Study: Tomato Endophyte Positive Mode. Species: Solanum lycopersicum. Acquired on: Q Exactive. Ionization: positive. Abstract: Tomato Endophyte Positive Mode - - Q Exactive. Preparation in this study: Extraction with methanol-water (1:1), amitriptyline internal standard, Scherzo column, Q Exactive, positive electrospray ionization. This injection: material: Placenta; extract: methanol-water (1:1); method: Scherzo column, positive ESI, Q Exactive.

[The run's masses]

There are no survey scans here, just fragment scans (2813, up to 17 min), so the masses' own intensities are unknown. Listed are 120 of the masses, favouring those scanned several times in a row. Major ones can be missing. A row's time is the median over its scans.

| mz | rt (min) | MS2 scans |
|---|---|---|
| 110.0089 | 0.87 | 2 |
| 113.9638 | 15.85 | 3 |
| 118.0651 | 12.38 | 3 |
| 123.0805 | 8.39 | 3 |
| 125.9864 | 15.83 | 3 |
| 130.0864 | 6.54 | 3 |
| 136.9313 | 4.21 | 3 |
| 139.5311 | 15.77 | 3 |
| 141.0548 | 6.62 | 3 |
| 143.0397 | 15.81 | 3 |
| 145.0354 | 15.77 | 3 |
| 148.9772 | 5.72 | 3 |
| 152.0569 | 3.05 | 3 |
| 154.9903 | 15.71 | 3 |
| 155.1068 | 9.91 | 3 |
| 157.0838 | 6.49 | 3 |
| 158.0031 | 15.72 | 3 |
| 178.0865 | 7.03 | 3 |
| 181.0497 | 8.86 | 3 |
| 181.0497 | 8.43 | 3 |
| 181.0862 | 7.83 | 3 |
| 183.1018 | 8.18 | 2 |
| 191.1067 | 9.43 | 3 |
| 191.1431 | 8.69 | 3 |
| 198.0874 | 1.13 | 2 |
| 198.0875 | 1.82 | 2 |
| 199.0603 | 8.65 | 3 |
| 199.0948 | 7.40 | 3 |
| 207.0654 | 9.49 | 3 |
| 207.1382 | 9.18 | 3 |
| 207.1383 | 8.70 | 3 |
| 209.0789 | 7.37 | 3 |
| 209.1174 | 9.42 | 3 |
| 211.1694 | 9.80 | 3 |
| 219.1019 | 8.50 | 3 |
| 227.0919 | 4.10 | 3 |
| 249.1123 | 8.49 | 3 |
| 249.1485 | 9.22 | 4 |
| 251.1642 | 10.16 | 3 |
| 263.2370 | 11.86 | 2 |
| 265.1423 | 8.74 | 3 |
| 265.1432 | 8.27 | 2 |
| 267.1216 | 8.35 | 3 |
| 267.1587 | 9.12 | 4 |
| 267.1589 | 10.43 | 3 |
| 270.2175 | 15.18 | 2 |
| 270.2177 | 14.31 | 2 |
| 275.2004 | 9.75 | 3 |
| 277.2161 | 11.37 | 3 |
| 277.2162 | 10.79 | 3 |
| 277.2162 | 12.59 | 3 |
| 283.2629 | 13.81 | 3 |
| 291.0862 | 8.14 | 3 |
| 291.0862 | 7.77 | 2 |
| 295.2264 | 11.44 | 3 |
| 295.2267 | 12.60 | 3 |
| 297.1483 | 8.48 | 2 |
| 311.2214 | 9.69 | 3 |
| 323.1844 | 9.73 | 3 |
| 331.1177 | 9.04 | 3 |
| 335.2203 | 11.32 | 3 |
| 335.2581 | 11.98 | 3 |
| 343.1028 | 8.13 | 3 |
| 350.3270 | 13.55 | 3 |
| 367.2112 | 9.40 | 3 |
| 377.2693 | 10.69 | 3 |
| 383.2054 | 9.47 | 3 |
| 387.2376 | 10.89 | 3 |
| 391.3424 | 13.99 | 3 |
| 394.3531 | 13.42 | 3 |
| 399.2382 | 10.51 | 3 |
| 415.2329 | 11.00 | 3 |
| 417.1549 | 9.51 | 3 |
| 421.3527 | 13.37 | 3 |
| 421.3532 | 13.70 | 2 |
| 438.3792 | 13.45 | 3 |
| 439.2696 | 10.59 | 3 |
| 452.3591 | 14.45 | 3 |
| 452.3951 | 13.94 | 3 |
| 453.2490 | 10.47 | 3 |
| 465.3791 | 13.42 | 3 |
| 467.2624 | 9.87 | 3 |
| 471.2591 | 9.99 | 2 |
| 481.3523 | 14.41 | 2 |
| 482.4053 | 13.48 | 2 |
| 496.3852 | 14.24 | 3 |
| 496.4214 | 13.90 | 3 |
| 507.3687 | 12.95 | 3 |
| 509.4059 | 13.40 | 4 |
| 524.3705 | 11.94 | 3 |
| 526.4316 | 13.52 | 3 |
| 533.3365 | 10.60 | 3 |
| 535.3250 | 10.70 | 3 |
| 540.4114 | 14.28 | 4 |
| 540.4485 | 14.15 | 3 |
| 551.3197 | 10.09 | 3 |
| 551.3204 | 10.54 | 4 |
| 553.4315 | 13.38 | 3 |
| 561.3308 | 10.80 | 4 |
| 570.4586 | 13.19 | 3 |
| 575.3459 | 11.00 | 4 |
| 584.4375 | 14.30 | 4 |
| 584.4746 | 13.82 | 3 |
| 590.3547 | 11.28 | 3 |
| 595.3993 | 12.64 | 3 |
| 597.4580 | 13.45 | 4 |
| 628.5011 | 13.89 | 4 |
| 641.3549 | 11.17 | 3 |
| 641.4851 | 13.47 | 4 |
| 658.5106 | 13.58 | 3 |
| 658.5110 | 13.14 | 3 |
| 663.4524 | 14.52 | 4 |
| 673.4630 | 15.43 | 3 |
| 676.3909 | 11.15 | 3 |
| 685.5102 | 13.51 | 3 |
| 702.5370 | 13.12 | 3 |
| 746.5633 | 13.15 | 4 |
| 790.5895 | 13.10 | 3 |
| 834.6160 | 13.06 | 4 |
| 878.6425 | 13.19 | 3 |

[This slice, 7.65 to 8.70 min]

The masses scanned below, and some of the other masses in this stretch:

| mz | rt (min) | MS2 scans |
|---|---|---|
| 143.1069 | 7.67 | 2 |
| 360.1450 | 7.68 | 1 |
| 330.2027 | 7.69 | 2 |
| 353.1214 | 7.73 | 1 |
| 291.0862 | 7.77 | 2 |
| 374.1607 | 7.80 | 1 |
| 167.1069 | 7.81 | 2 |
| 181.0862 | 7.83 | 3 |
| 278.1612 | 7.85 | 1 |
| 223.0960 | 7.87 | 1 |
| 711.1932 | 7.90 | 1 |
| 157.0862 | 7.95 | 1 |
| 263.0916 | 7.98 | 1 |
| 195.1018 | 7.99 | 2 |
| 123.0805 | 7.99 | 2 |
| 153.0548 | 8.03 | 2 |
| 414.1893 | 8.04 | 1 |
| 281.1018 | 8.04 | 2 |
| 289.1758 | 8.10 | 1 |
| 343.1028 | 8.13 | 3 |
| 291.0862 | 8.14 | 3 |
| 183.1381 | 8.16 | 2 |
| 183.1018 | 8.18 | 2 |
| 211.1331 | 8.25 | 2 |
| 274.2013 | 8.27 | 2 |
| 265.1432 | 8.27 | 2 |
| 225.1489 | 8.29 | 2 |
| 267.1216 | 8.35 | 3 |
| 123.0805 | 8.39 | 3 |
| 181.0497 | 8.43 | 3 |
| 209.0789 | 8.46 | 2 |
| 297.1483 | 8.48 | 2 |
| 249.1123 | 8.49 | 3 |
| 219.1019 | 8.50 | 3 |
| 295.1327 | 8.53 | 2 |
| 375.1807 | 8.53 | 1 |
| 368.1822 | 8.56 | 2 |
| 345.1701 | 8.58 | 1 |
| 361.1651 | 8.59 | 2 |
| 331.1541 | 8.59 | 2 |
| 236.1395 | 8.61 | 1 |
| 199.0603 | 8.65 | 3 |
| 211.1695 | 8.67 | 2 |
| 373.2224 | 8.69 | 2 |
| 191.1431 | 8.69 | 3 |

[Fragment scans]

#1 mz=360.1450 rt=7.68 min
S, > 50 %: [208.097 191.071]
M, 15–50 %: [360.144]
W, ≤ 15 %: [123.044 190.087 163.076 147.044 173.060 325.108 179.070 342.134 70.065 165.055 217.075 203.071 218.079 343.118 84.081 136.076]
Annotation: Ion formula C19H22NO6+; adduct and structure open. Estimated probability 0.99.

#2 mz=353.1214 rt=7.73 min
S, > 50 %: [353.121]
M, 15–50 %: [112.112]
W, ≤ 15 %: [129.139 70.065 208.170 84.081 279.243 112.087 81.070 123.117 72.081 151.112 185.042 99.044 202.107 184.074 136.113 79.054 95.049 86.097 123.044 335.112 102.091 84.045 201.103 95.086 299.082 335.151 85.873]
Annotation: Low-mass fragments fit 129.139 C7H17N2+, 112.112 C7H14N+, 112.087 C5H10N3+, 84.081 C5H10N+, 70.065 C4H8N+. Often a marker: 84.081 (lysine or pipecolate immonium), 70.065 (proline immonium); isomers are possible. Candidate ion formulas, none certain: C13H17N6O6+, score 0.14. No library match.

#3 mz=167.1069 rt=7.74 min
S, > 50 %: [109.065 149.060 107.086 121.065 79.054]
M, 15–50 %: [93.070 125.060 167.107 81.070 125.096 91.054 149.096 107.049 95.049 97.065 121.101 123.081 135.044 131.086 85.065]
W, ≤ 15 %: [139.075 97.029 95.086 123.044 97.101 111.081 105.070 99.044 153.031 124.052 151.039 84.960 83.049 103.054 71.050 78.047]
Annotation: Losses from the precursor: C2H2O to 125.096, C3H6 to 125.060, C2H6O to 121.065, C2H4O2 to 107.086. Ion C10H15O2+, likely [M+H]+ of C10H14O2; structure open. Estimated probability 0.83.

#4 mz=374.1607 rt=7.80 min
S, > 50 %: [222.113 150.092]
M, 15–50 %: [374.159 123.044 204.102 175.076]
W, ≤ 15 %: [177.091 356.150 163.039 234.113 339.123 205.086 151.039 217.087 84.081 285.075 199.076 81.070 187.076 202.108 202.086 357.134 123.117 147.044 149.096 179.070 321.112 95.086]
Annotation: Ion formula C20H24NO6+; adduct and structure open. Estimated probability 1.00. Likely class: Flavonoids.

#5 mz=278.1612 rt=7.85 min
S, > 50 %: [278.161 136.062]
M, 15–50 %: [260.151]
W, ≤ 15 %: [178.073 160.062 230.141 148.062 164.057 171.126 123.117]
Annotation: Tentative composition C13H20N5O2+. Estimated probability 0.51.

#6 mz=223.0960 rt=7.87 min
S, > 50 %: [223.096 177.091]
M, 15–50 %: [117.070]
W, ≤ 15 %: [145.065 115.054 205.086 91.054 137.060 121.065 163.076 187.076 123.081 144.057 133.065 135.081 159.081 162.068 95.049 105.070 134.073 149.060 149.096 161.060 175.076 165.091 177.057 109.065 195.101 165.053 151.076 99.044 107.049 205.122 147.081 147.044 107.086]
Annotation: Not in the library, but it fragments like 7,8-dihydroxy-3,5,7-trimethyl-8,8a-dihydro-1H-isochromen-6(7H)-one (CC1=CC2=C(C)C(=O)C(C)(O)C(O)C2CO1) offset by -2.0157 = -H2. Ion C12H15O4+, neutral C12H14O4. Treat the relationship as a lead only.

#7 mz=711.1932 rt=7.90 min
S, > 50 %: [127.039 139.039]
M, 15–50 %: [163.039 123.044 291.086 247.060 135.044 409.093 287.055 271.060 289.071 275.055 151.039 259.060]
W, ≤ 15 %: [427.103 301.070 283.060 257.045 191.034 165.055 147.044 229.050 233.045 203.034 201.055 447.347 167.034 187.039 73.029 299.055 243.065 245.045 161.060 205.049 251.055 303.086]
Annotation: Ion C35H35O16+, likely [M+H]+ of C35H34O16; structure open. Estimated probability 0.97. Likely class: Flavonoids.
Candidates for C35H34O16 [M+H]+, with the chance of each:
0.16 Oc1cc(O)c2c(c1)OC(c1ccc(O)c(O)c1)C(OC1OCC(O)C(O)C1O)C2c1c(O)cc(O)c2c1OC(c1ccc(O)c(O)c1)C(O)C2 (in silico)
0.06 Oc1cc(O)c2c(c1)OC(c1ccc(O)c(O)c1)C(O)C2c1c(OC2OCC(O)C(O)C2O)cc(O)c2c1OC(c1ccc(O)c(O)c1)C(O)C2
0.78 other

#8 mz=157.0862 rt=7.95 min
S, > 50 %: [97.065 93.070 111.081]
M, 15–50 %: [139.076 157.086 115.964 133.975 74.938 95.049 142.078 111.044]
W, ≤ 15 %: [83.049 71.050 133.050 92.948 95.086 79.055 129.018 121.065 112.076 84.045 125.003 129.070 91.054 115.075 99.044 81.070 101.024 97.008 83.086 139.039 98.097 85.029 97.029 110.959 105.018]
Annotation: Ion formula C8H13O3+; adduct and structure open. Estimated probability 1.00.

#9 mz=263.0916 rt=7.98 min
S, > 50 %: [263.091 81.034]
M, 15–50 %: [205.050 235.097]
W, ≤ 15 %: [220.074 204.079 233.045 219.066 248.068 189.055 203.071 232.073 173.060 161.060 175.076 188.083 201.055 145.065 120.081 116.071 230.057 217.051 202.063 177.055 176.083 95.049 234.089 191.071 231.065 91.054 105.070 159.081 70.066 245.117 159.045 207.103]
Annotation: Ion formula C14H15O5+; adduct and structure open. Estimated probability 0.99.

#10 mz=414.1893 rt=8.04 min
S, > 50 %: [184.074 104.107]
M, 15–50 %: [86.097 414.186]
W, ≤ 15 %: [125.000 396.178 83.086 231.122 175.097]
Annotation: Tentatively the lipid LPC 8:1;O2 (C16H32NO9P, [M+H]+). Estimated probability 0.68.

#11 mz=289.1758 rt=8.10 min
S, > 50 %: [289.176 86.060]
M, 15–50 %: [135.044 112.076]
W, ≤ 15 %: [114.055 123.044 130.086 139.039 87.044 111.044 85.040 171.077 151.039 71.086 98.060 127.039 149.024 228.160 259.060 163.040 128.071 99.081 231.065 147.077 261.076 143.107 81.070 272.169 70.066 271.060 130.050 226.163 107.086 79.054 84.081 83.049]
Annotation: Ion C13H25N2O5+, likely [M+H]+ of C13H24N2O5; structure open. Estimated probability 0.80. Likely class: Carboxylic acids and derivatives.

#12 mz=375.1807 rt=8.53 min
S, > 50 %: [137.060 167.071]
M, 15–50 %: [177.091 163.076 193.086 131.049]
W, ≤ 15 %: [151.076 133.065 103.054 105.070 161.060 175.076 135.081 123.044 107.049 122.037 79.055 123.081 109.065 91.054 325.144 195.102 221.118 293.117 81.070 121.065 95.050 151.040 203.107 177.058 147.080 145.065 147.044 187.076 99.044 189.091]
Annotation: Ion formula C21H27O6+; adduct and structure open. Estimated probability 1.00.
Candidates, with the chance of each:
0.18 COc1cc(CC(CO)C(CO)Cc2cc(OC)c(O)c(OC)c2)ccc1O as [M+H-H2O]+
0.04 COc1cc(CC2COCC2Cc2cc(OC)c(O)c(OC)c2)ccc1O as [M+H]+ (in silico)
0.78 other

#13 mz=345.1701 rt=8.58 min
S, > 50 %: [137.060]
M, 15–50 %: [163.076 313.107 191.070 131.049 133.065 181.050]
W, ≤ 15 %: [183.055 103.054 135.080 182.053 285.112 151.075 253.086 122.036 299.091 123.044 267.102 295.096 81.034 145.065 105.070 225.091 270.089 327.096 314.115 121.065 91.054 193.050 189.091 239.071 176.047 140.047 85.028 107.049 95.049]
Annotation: Ion formula C20H25O5+; adduct and structure open. Estimated probability 1.00.

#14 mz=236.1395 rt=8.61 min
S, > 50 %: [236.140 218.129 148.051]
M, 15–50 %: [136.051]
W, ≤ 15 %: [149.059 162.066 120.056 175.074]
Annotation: Ion formula C12H18N3O2+; adduct and structure open. Estimated probability 1.00.

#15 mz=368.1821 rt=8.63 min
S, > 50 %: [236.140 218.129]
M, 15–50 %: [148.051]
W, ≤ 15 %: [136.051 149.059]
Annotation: Ion C17H26N3O6+, likely [M+H]+ of C17H25N3O6; structure open. Estimated probability 0.97. Likely class: Pyrimidine nucleosides.
Candidates for C17H25N3O6 [M+H]+, with the chance of each:
0.15 CCCCCC(O)c1cnc2ccn(C3OC(CO)C(O)C3O)c(=O)n12 (in silico)
0.85 other

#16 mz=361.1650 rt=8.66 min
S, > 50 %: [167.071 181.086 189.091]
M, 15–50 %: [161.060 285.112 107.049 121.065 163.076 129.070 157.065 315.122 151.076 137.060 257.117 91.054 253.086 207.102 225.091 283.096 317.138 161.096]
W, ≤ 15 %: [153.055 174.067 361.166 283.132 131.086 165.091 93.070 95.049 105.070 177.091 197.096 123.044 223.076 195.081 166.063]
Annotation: Ion formula C20H25O6+; adduct and structure open. Estimated probability 1.00.

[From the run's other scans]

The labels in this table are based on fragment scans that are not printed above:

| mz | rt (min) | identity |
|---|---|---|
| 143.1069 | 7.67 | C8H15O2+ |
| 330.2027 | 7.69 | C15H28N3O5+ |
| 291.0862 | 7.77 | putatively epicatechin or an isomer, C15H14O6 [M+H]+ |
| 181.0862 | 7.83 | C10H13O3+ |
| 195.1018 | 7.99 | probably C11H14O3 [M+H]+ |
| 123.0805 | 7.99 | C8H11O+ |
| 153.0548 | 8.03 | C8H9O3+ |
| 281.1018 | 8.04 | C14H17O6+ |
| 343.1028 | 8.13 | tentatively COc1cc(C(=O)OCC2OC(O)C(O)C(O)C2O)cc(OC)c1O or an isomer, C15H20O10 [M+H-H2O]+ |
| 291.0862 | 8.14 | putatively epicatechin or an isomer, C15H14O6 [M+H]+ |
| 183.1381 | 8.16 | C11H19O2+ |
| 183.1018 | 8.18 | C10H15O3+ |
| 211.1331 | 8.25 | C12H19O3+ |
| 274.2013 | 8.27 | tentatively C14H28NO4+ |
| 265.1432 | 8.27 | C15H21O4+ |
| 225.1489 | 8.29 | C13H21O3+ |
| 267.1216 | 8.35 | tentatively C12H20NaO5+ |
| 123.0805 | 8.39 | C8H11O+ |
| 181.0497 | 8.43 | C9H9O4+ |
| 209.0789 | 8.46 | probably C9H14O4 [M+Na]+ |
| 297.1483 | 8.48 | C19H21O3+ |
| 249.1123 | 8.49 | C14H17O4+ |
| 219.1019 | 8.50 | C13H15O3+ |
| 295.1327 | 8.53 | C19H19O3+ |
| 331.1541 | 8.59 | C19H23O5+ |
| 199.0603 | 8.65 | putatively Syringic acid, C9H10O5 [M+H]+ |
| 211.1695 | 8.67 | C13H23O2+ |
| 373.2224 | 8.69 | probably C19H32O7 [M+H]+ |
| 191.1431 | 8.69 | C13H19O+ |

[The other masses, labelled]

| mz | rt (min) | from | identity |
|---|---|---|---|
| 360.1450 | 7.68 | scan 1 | C19H22NO6+ |
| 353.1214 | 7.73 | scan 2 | unknown |
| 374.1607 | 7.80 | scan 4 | C20H24NO6+ |
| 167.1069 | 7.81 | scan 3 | probably C10H14O2 [M+H]+ |
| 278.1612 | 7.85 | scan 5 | tentatively C13H20N5O2+ |
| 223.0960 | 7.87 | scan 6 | C12H15O4+ |
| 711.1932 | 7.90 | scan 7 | probably C35H34O16 [M+H]+ |
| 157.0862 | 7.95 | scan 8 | C8H13O3+ |
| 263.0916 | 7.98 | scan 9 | C14H15O5+ |
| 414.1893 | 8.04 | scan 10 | tentatively LPC 8:1;O2, C16H32NO9P [M+H]+ |
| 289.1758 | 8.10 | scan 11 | probably C13H24N2O5 [M+H]+ |
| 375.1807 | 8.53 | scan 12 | C21H27O6+ |
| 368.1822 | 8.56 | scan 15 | probably C17H25N3O6 [M+H]+ |
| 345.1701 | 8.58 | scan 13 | C20H25O5+ |
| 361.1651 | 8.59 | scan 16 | C20H25O6+ |
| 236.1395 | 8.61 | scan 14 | C12H18N3O2+ |